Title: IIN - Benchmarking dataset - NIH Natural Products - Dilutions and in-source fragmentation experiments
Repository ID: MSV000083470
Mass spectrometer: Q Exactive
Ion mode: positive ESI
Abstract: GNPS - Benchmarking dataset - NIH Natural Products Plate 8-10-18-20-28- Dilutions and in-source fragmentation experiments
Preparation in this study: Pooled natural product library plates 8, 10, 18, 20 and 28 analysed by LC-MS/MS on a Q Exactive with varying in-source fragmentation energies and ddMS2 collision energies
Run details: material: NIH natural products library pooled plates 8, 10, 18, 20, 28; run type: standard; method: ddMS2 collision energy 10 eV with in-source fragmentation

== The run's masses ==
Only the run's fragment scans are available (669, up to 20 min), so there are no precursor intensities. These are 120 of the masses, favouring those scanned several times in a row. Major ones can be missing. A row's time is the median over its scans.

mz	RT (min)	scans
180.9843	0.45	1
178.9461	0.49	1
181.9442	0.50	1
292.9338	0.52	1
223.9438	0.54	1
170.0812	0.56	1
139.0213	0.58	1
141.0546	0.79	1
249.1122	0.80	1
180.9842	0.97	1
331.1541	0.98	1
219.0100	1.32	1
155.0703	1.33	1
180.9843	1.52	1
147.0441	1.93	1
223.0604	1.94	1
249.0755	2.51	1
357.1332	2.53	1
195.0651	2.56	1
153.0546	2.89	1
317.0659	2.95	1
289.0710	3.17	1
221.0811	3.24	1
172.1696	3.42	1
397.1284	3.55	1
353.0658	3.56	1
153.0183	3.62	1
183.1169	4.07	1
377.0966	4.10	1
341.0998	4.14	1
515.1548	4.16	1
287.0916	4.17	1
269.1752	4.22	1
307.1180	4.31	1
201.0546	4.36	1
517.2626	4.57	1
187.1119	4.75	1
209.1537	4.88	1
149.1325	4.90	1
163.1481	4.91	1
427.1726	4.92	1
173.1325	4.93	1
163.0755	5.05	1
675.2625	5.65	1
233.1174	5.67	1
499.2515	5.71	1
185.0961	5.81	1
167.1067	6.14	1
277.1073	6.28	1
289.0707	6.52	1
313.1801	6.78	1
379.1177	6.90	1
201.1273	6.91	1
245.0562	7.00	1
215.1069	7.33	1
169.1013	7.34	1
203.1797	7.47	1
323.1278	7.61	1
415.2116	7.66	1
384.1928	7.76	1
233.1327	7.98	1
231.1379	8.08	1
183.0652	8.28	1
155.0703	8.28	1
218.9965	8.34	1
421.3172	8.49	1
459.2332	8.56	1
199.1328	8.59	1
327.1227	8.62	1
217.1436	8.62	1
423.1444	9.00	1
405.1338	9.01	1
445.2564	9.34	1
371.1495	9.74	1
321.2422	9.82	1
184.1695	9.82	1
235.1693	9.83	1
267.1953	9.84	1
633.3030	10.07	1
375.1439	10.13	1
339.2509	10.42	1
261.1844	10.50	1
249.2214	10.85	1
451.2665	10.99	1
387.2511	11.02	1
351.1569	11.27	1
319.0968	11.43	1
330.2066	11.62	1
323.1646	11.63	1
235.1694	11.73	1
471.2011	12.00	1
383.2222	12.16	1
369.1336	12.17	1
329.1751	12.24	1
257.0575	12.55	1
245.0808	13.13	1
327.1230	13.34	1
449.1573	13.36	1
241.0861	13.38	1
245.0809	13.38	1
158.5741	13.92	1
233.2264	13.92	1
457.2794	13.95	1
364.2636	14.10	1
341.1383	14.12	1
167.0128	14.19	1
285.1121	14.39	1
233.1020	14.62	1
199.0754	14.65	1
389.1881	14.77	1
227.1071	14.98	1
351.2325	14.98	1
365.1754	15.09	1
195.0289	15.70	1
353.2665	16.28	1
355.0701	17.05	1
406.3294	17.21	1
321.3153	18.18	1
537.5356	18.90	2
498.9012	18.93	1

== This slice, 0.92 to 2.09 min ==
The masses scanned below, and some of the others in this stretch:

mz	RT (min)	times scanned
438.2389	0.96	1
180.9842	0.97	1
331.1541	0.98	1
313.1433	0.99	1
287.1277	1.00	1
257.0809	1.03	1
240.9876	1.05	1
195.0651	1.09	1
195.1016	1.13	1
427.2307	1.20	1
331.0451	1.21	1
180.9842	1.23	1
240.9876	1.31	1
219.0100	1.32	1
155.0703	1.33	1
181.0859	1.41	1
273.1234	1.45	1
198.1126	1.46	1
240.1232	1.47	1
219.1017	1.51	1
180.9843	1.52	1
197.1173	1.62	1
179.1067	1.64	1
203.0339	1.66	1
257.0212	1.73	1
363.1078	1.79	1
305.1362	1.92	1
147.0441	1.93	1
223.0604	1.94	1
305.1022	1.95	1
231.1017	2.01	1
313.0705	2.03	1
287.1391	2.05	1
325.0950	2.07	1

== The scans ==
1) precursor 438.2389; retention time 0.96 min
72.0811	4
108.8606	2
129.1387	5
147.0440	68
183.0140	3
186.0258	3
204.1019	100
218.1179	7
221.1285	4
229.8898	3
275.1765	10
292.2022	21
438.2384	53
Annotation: [M+H]+ of C25H31N3O4. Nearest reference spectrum Dicoumaroyl Spermidine, c1cc(C=CC(=O)NCCCCNCCCNC(=O)C=Cc2ccc(O)cc2)ccc1O; the fit is partial, so an isomer is as likely. Compound class: Benzene and substituted derivatives.
Peaks: 72.0811 C4H10N+; 129.1387 C7H17N2+; 147.0440 C9H7O2+; 204.1019 C12H14NO2+; 221.1285 C12H17N2O2+; 292.2022 C16H26N3O2+ loss of C9H6O2; 438.2384 C25H32N3O4+ (precursor)

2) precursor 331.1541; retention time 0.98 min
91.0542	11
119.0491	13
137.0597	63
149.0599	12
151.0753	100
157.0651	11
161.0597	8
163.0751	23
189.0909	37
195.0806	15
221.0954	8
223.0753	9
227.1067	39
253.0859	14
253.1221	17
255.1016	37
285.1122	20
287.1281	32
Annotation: Ion formula C19H23O5+; adduct and structure open.
Peaks: 91.0542 C7H7+; 119.0491 C8H7O+; 137.0597 C8H9O2+ loss of C11H14O3; 149.0599 C9H9O2+ loss of C10H14O3; 151.0753 C9H11O2+ loss of C10H12O3; 157.0651 C11H9O+ loss of C8H14O4; 161.0597 C10H9O2+ loss of C9H14O3; 163.0751 C10H11O2+ loss of C9H12O3; 189.0909 C12H13O2+ loss of C7H10O3; 195.0806 C14H11O+ loss of C5H12O4; 221.0954 C16H13O+; 227.1067 C15H15O2+ loss of C4H8O3; 253.0859 C16H13O3+; 253.1221 C17H17O2+ loss of C2H6O3; 255.1016 C16H15O3+ loss of C3H8O2; 285.1122 C17H17O4+ loss of C2H6O; 287.1281 C17H19O4+ loss of C2H4O

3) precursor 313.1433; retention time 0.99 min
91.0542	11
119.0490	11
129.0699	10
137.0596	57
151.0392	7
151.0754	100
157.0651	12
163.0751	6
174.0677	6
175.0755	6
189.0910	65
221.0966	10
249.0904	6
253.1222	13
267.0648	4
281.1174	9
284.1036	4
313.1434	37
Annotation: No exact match. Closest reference: 1-(4-hydroxy-3-methoxyphenyl)-6-methoxy-2,3-dimethyl-3,4-dihydro-1H-naphthalene-2,7-diol, COc1cc(C2c3cc(O)c(OC)cc3CC(C)C2(C)O)ccc1O ([M+H-H2O]+ 327.1591), shifted by -14.0157 (-CH2). Ion formula C19H21O4+. Treat the relationship as a lead only.
Peaks: 91.0542 C7H7+; 119.0490 C8H7O+ loss of C11H14O3; 129.0699 C10H9+ loss of C9H12O4; 137.0596 C8H9O2+ loss of C11H12O2; 151.0754 C9H11O2+ loss of C10H10O2; 157.0651 C11H9O+ loss of C8H12O3; 175.0755 C11H11O2+ loss of C8H10O2; 189.0910 C12H13O2+ loss of C7H8O2; 313.1434 C19H21O4+ (precursor)

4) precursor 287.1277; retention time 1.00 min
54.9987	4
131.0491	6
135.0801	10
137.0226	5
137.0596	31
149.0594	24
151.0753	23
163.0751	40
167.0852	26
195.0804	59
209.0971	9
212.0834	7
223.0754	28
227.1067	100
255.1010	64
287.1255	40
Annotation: Ion formula C17H19O4+; adduct and structure open. Likely class: Stilbenes.
Peaks: 131.0491 C9H7O+ loss of C8H12O3; 135.0801 C9H11O+ loss of C8H8O3; 137.0226 C7H5O3+ loss of C10H14O; 137.0596 C8H9O2+ loss of C9H10O2; 149.0594 C9H9O2+ loss of C8H10O2; 151.0753 C9H11O2+ loss of C8H8O2; 163.0751 C10H11O2+ loss of C7H8O2; 167.0852 C13H11+ loss of C4H8O4; 195.0804 C14H11O+ loss of C3H8O3; 209.0971 C15H13O+ loss of C2H6O3; 223.0754 C15H11O2+; 227.1067 C15H15O2+ loss of C2H4O2; 255.1010 C16H15O3+ loss of CH4O; 287.1255 C17H19O4+ (precursor)

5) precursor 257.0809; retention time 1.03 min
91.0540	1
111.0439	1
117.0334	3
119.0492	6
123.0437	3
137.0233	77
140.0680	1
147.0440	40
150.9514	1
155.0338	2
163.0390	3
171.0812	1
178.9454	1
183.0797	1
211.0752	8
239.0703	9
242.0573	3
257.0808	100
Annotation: Putatively isoliquiritigenin (C15H12O4, [M+H]+): c1cc(C(=O)C=Cc2ccc(O)cc2)c(O)cc1O Ambiguous: Liquiritigenin (O=C1CC(c2ccc(O)cc2)Oc2cc(O)ccc21) fits too. Class: Phenylpropanoids and polyketides / Linear 1,3-diarylpropanoids.
Peaks: 117.0334 C8H5O+ loss of C7H8O3; 119.0492 C8H7O+ loss of C7H6O3; 123.0437 C7H7O2+ loss of C8H6O2; 137.0233 C7H5O3+ loss of C8H8O; 147.0440 C9H7O2+ loss of C6H6O2; 155.0338 C7H7O4+ loss of C8H6; 163.0390 C9H7O3+ loss of C6H6O; 211.0752 C14H11O2+ loss of CH2O2; 239.0703 C15H11O3+ loss of H2O; 257.0808 C15H13O4+ (precursor)

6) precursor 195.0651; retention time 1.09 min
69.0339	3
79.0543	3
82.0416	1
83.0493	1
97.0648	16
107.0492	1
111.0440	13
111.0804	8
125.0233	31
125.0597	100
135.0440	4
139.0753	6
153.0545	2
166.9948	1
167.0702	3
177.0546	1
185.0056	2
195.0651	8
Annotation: Ion formula C10H11O4+; adduct and structure open. Likely class: Pyrans.
Peaks: 97.0648 C6H9O+ loss of C4H2O3; 111.0440 C6H7O2+ loss of C4H4O2; 111.0804 C7H11O+ loss of C3O3; 125.0233 C6H5O3+ loss of C4H6O; 125.0597 C7H9O2+ loss of C3H2O2; 135.0440 C8H7O2+ loss of C2H4O2; 139.0753 C8H11O2+ loss of C2O2; 195.0651 C10H11O4+ (precursor)

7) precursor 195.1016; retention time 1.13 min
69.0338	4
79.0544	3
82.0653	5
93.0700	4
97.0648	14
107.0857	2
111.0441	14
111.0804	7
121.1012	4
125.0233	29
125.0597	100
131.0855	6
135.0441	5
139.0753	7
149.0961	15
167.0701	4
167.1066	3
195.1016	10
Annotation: Ion formula C11H15O3+; adduct and structure open.
Peaks: 69.0338 C4H5O+ loss of C7H10O2; 93.0700 C7H9+ loss of C4H6O3; 97.0648 C6H9O+ loss of C5H6O2; 111.0441 C6H7O2+ loss of C5H8O; 111.0804 C7H11O+ loss of C4H4O2; 125.0233 C6H5O3+ loss of C5H10; 125.0597 C7H9O2+ loss of C4H6O; 131.0855 C10H11+ loss of CH2O2 + H2O; 135.0441 C8H7O2+ loss of C3H8O; 139.0753 C8H11O2+ loss of C3H4O; 149.0961 C10H13O+ loss of CH2O2; 195.1016 C11H15O3+ (precursor)

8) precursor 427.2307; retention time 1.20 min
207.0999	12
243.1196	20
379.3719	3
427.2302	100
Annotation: Ion formula C20H36NaO8+; adduct and structure open.
Peaks: 207.0999 C10H16NaO3+; 243.1196 C10H20NaO5+ loss of C10H16O3; 427.2302 C20H36NaO8+ (precursor)

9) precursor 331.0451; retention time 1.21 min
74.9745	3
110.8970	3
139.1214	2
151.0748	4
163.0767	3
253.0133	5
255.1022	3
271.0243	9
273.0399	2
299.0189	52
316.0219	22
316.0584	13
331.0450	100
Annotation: Ion formula C16H11O8+; adduct and structure open.
Peaks: 273.0399 C14H9O6+ loss of C2H2O2; 316.0219 C15H8O8+•; 331.0450 C16H11O8+ (precursor)

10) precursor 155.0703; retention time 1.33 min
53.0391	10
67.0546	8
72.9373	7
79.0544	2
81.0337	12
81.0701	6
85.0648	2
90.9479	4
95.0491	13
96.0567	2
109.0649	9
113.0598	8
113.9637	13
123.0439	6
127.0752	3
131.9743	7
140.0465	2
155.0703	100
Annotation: Ion formula C8H11O3+; adduct and structure open.
Peaks: 53.0391 C4H5+ loss of C4H6O3; 67.0546 C5H7+ loss of C3H4O3; 79.0544 C6H7+ loss of C2H4O3; 81.0337 C5H5O+ loss of C3H6O2; 81.0701 C6H9+ loss of C2H2O3; 85.0648 C5H9O+ loss of C3H2O2; 95.0491 C6H7O+ loss of C2H4O2; 109.0649 C7H9O+ loss of CH2O2; 113.0598 C6H9O2+ loss of C2H2O; 123.0439 C7H7O2+ loss of CH4O; 127.0752 C7H11O2+ loss of CO; 140.0465 C7H8O3+•; 155.0703 C8H11O3+ (precursor)

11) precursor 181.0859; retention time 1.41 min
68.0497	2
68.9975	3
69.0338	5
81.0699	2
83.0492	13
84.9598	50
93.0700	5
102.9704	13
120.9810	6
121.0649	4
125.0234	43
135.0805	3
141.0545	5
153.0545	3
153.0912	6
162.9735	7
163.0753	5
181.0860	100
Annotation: Ion formula C10H13O3+; adduct and structure open. Possibly formed in the source.

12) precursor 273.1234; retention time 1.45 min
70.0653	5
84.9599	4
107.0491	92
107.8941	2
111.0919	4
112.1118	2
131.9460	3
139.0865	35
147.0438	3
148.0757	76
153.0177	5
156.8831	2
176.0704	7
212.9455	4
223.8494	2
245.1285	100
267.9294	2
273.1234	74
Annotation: Level 2: 3-[(4-hydroxyphenyl)methylidene]-2-methyl-6,7,8,8a-tetrahydropyrrolo[1,2-a]pyrazine-1,4-dione | C15H16N2O3 | [M+H]+ | CN1C(=O)C2CCCN2C(=O)C1=Cc1ccc(O)cc1. (Organic acids and derivatives / Carboxylic acids and derivatives).
Peaks: 70.0653 C4H8N+ pyrrolinium (proline/pyrrolidine immonium); 107.0491 C7H7O+ loss of C8H10N2O2; 111.0919 C6H11N2+ loss of C9H6O3; 139.0865 C7H11N2O+ loss of C8H6O2; 148.0757 C9H10NO+ loss of C6H7NO2; 176.0704 C10H10NO2+ loss of C5H7NO; 245.1285 C14H17N2O2+ loss of CO; 273.1234 C15H17N2O3+ (precursor)

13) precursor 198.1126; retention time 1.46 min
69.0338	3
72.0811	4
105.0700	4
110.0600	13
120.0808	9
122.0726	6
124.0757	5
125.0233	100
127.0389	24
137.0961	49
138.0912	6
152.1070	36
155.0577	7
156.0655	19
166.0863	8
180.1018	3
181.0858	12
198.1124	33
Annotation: Ion formula C10H16NO3+; adduct and structure open. Likely class: Pyrans. Possibly formed in the source.
Peaks: 72.0811 C4H10N+ loss of C6H6O3; 105.0700 C8H9+ loss of C2H7NO3; 110.0600 C6H8NO+ loss of C4H8O2; 120.0808 C8H10N+ loss of C2H6O3; 124.0757 C7H10NO+ loss of C3H6O2; 125.0233 C6H5O3+ loss of C4H11N; 127.0389 C6H7O3+ loss of C4H9N; 137.0961 C9H13O+ loss of CH3NO2; 138.0912 C8H12NO+ loss of C2H4O2; 152.1070 C9H14NO+ loss of CH2O2; 156.0655 C7H10NO3+ loss of C3H6; 166.0863 C9H12NO2+ loss of CH4O; 181.0858 C10H13O3+ loss of NH3; 198.1124 C10H16NO3+ (precursor)

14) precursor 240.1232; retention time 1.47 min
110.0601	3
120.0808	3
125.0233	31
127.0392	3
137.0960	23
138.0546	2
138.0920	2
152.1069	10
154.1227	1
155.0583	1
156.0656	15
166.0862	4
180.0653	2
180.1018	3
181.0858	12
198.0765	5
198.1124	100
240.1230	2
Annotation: [M+H]+ of N-[1-(4-methoxy-6-oxopyran-2-yl)-2-methylpropyl]acetamide (C12H17NO4); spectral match. COc1cc(C(NC(C)=O)C(C)C)oc(=O)c1. Class: Organoheterocyclic compounds > Pyrans.
Peaks: 110.0601 C6H8NO+ loss of C6H10O3; 120.0808 C8H10N+ loss of C4H8O4; 125.0233 C6H5O3+ (piece *c1cc(OC)cc(=O)o1); 127.0392 C6H7O3+ (piece *c1cc(OC)cc(=O)o1); 137.0960 C9H13O+ loss of C3H5NO3; 138.0546 C7H8NO2+ loss of C5H10O2; 138.0920 C8H12NO+ loss of C4H6O3; 152.1069 C9H14NO+ loss of C3H4O3; 154.1227 C9H16NO+ loss of C3H2O3; 156.0656 C7H10NO3+ loss of C5H8O; 166.0862 C9H12NO2+ loss of C3H6O2; 180.0653 C9H10NO3+ loss of C3H8O; 180.1018 C10H14NO2+ loss of C2H4O2; 181.0858 C10H13O3+ (piece *C(c1cc(OC)cc(=O)o1)C(C)C); 198.0765 C9H12NO4+ loss of C3H6; 198.1124 C10H16NO3+ loss of C2H2O; 240.1230 C12H18NO4+ (precursor)

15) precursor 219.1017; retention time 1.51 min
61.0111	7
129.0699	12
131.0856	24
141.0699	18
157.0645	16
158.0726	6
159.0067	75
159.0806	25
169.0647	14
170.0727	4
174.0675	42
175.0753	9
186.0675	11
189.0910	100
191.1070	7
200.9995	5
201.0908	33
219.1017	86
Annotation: Ion formula C13H15O3+; adduct and structure open.
Structure candidates for C13H16O4 [M+H-H2O]+, most likely first: 0.07 COc1cc(C2OCC3COCC32)ccc1O; 0.03 COc1cc(C23COCC2COC3)ccc1O; 0.90 other
Peaks: 129.0699 C10H9+ loss of C3H6O3; 131.0856 C10H11+ loss of C3H4O3; 141.0699 C11H9+ loss of C2H6O3; 157.0645 C11H9O+ loss of C2H6O2; 159.0806 C11H11O+ loss of C2H4O2; 169.0647 C12H9O+; 174.0675 C11H10O2+•; 175.0753 C11H11O2+ loss of C2H4O; 186.0675 C12H10O2+•; 189.0910 C12H13O2+ loss of CH2O; 191.1070 C12H15O2+ loss of CO; 201.0908 C13H13O2+ loss of H2O; 219.1017 C13H15O3+ (precursor)

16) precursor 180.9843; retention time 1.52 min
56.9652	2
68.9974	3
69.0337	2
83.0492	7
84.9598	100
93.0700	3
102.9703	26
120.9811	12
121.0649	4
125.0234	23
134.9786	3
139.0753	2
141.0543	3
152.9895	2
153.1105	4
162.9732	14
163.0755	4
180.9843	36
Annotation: Likely calcium adduct ion: CaC3H9O4S+.

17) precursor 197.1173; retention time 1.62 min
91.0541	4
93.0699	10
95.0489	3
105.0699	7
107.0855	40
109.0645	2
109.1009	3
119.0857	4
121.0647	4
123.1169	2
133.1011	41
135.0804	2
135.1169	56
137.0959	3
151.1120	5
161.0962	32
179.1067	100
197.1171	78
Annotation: Level 2: Loliolide | C11H16O3 | [M+H]+ | CC1(C)CC(O)CC2(C)OC(=O)C=C12. Compound class: Benzofurans.
Peaks: 91.0541 C7H7+ loss of C4H10O3; 93.0699 C7H9+ loss of C4H8O3; 95.0489 C6H7O+ loss of C5H10O2; 105.0699 C8H9+ loss of C3H8O3; 107.0855 C8H11+ loss of C3H6O3; 109.0645 C7H9O+ loss of C4H8O2; 109.1009 C8H13+ loss of C3H4O3; 119.0857 C9H11+ loss of C2H6O3; 121.0647 C8H9O+ loss of C3H8O2; 123.1169 C9H15+ loss of C2H2O3; 133.1011 C10H13+ loss of CH2O2 + H2O; 135.0804 C9H11O+ loss of C2H6O2; 135.1169 C10H15+ loss of CH2O3; 137.0959 C9H13O+ loss of C2H4O2; 151.1120 C10H15O+ loss of CH2O2; 161.0962 C11H13O+ loss of 2 H2O; 179.1067 C11H15O2+ loss of H2O; 197.1171 C11H17O3+ (precursor)

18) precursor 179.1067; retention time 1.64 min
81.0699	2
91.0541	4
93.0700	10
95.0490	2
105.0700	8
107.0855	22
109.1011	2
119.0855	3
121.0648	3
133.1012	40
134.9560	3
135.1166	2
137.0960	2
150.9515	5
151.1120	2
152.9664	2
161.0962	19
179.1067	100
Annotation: Appears at about the same time as scan 17, and together they fit one molecule, C11H16O3, as [M+H]+ there and [M+H-H2O]+ here. That would make the ion C11H15O2+.
Peaks: 81.0699 C6H9+ loss of C5H6O2; 91.0541 C7H7+ loss of C4H8O2; 93.0700 C7H9+ loss of C4H6O2; 95.0490 C6H7O+ loss of C5H8O; 105.0700 C8H9+ loss of C3H6O2; 107.0855 C8H11+ loss of C3H4O2; 109.1011 C8H13+ loss of C3H2O2; 119.0855 C9H11+ loss of C2H4O2; 121.0648 C8H9O+ loss of C3H6O; 133.1012 C10H13+ loss of CH2O2; 135.1166 C10H15+ loss of CO2; 137.0960 C9H13O+ loss of C2H2O; 151.1120 C10H15O+ loss of CO; 161.0962 C11H13O+ loss of H2O; 179.1067 C11H15O2+ (precursor)

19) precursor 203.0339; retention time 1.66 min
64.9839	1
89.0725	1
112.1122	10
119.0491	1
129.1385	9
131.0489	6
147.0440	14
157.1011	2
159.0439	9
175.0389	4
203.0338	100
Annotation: Ion C11H7O4+, likely [M+H]+ of C11H6O4; structure open. Likely class: Coumarins and derivatives.
Structure candidates for C11H6O4 [M+H]+, most likely first: 0.24 Bergaptol, O=c1ccc2c(O)c3ccoc3cc2o1; 0.11 Xanthotoxol, O=c1ccc2cc3ccoc3c(O)c2o1; 0.06 Isobergaptol, O=c1ccc2c(O)cc3occc3c2o1; 0.03 O=c1ccc2c(cc(O)c3ccoc32)o1 (in silico); 0.56 other
Peaks: 119.0491 C8H7O+ loss of C3O3; 131.0489 C9H7O+ loss of C2O3; 147.0440 C9H7O2+ loss of C2O2; 159.0439 C10H7O2+ loss of CO2; 175.0389 C10H7O3+ loss of CO; 203.0338 C11H7O4+ (precursor)

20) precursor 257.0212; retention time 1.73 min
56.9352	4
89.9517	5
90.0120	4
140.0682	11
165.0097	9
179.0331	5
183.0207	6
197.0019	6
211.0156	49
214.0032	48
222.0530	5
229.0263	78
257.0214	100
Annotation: Ion formula probably C11H10ClO5+.
Peaks: 165.0097 C9H6ClO+ loss of C2H4O4; 179.0331 C9H7O4+ loss of C2H3ClO; 183.0207 C9H8ClO2+ loss of C2H2O3; 211.0156 C10H8ClO3+ loss of CH2O2; 214.0032 C9H7ClO4+•; 229.0263 C10H10ClO4+ loss of CO; 257.0214 C11H10ClO5+ (precursor)

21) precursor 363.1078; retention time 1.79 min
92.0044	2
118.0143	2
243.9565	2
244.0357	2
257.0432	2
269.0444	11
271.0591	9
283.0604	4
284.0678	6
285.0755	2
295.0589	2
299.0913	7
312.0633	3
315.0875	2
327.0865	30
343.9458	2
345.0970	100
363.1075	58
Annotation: Ion C18H19O8+, likely [M+H]+ of C18H18O8; structure open. Likely class: Benzopyrans.
Peaks: 269.0444 C15H9O5+; 299.0913 C17H15O5+ loss of CH2O2 + H2O; 327.0865 C18H15O6+ loss of 2 H2O; 345.0970 C18H17O7+ loss of H2O; 363.1075 C18H19O8+ (precursor)

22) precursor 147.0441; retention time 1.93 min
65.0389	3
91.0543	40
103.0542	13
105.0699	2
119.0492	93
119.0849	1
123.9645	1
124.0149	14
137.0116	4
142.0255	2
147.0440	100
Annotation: Ion formula C9H7O2+; adduct and structure open.
Peaks: 91.0543 C7H7+ loss of C2O2; 103.0542 C8H7+ loss of CO2; 119.0492 C8H7O+ loss of CO; 147.0440 C9H7O2+ (precursor)

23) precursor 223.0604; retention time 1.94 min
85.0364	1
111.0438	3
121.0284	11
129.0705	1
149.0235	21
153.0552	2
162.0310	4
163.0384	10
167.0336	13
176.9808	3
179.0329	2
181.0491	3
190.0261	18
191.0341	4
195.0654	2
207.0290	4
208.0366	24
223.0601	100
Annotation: Likely Fraxidin, COc1cc2ccc(=O)oc2c(O)c1OC or a close isomer (C11H10O5, [M+H]+). Likely class: Coumarins and derivatives.
Structure candidates for C11H10O5 [M+H]+, most likely first: 0.24 Fraxidin, COc1cc2ccc(=O)oc2c(O)c1OC; 0.09 Isofraxidin, COc1cc2ccc(=O)oc2c(OC)c1O; 0.03 4-hydroxy-7,8-dimethoxychromen-2-one, COc1ccc2c(O)cc(=O)oc2c1OC; 0.64 other
Peaks: 111.0438 C6H7O2+ loss of C5H4O3; 121.0284 C7H5O2+ loss of C4H6O3; 149.0235 C8H5O3+ loss of C3H6O2; 153.0552 C8H9O3+ loss of C3H2O2; 162.0310 C9H6O3+•; 163.0384 C9H7O3+ loss of C2H4O2; 167.0336 C8H7O4+ loss of C3H4O; 181.0491 C9H9O4+ loss of C2H2O; 190.0261 C10H6O4+•; 191.0341 C10H7O4+ loss of CH4O; 195.0654 C10H11O4+ loss of CO; 207.0290 C10H7O5+ loss of CH4; 208.0366 C10H8O5+•; 223.0601 C11H11O5+ (precursor)

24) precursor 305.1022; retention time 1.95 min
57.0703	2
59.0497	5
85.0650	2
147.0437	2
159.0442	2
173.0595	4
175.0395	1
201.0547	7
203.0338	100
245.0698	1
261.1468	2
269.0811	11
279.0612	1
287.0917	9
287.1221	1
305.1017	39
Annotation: Ion C16H17O6+, likely [M+H]+ of C16H16O6; structure open. Likely class: Coumarins and derivatives.
Structure candidates for C16H16O6 [M+H]+, most likely first: 0.16 Oxypeucedanin, CC(C)(O)C(O)COc1c2ccoc2cc2oc(=O)ccc12; 0.04 Heraclenol, CC(C)(O)C(O)COc1c2occc2cc2ccc(=O)oc12; 0.80 other
Peaks: 59.0497 C3H7O+; 201.0547 C12H9O3+ loss of C4H8O3; 203.0338 C11H7O4+ loss of C5H10O2; 269.0811 C16H13O4+ loss of 2 H2O; 287.0917 C16H15O5+ loss of H2O; 305.1017 C16H17O6+ (precursor)

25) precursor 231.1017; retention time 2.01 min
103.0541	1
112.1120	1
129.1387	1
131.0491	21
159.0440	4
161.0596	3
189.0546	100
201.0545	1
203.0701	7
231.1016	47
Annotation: Ion formula C14H15O3+; adduct and structure open. Likely class: Coumarins and derivatives.
Peaks: 131.0491 C9H7O+ loss of C5H8O2; 189.0546 C11H9O3+ loss of C3H6; 203.0701 C12H11O3+ loss of C2H4; 231.1016 C14H15O3+ (precursor)

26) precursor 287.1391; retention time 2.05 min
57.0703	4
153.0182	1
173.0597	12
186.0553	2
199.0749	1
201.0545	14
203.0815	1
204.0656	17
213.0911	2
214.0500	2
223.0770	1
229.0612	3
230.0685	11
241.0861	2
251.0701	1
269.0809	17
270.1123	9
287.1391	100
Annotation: Ion formula C16H19N2O3+; adduct and structure open.
Peaks: 57.0703 C4H9+; 173.0597 C11H9O2+ loss of C5H10N2O; 186.0553 C11H8NO2+ loss of C5H11NO; 199.0749 C13H11O2+ loss of C3H8N2O; 201.0545 C12H9O3+ loss of C4H10N2; 203.0815 C11H11N2O2+ loss of C5H8O; 204.0656 C11H10NO3+ loss of C5H9N; 213.0911 C14H13O2+ loss of C2H6N2O; 214.0500 C12H8NO3+ loss of C4H11N; 229.0612 C12H9N2O3+ loss of C4H10; 230.0685 C12H10N2O3+•; 241.0861 C15H13O3+ loss of CH6N2; 270.1123 C16H16NO3+ loss of NH3; 287.1391 C16H19N2O3+ (precursor)

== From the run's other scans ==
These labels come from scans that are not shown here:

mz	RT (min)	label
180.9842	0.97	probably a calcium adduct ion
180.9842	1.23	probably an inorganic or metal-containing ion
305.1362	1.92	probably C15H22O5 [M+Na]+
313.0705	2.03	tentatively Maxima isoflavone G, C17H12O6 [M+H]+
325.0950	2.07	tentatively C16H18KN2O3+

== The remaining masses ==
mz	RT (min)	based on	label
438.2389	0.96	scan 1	tentatively Dicoumaroyl Spermidine or an isomer, C25H31N3O4 [M+H]+
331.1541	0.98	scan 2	C19H23O5+
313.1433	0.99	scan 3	C19H21O4+
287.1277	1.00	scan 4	C17H19O4+
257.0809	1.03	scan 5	putatively isoliquiritigenin or an isomer, C15H12O4 [M+H]+
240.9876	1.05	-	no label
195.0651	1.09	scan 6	C10H11O4+
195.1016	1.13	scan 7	C11H15O3+
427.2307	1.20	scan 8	C20H36NaO8+
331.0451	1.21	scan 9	C16H11O8+
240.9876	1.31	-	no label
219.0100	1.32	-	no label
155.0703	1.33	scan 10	C8H11O3+
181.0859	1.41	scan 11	probably C10H13O3+
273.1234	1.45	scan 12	putatively 3-[(4-hydroxyphenyl)methylidene]-2-methyl-6,7,8,8a-tetrahydropyrrolo[1,2-a]pyrazine-1,4-dione, C15H16N2O3 [M+H]+
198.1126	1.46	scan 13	C10H16NO3+
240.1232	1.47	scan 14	putatively N-[1-(4-methoxy-6-oxopyran-2-yl)-2-methylpropyl]acetamide, C12H17NO4 [M+H]+
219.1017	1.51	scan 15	C13H15O3+
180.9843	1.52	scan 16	probably a calcium adduct ion
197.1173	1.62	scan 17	putatively Loliolide, C11H16O3 [M+H]+
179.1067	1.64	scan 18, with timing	probably [M+H-H2O]+ of the molecule that gives 197.1173 (putatively Loliolide)
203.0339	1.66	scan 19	probably C11H6O4 [M+H]+
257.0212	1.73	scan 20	tentatively C11H10ClO5+
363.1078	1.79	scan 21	probably C18H18O8 [M+H]+
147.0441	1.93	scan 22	C9H7O2+
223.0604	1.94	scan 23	likely Fraxidin or an isomer, C11H10O5 [M+H]+
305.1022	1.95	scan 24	probably C16H16O6 [M+H]+
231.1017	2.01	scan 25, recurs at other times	C14H15O3+ (perhaps background, or a peak's tail)
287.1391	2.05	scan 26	C16H19N2O3+

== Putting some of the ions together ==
- At 1.62 min, 2 masses probably come from one molecule, putatively Loliolide (C11H16O3): 197.1173 [M+H]+ and 179.1067 [M+H-H2O]+.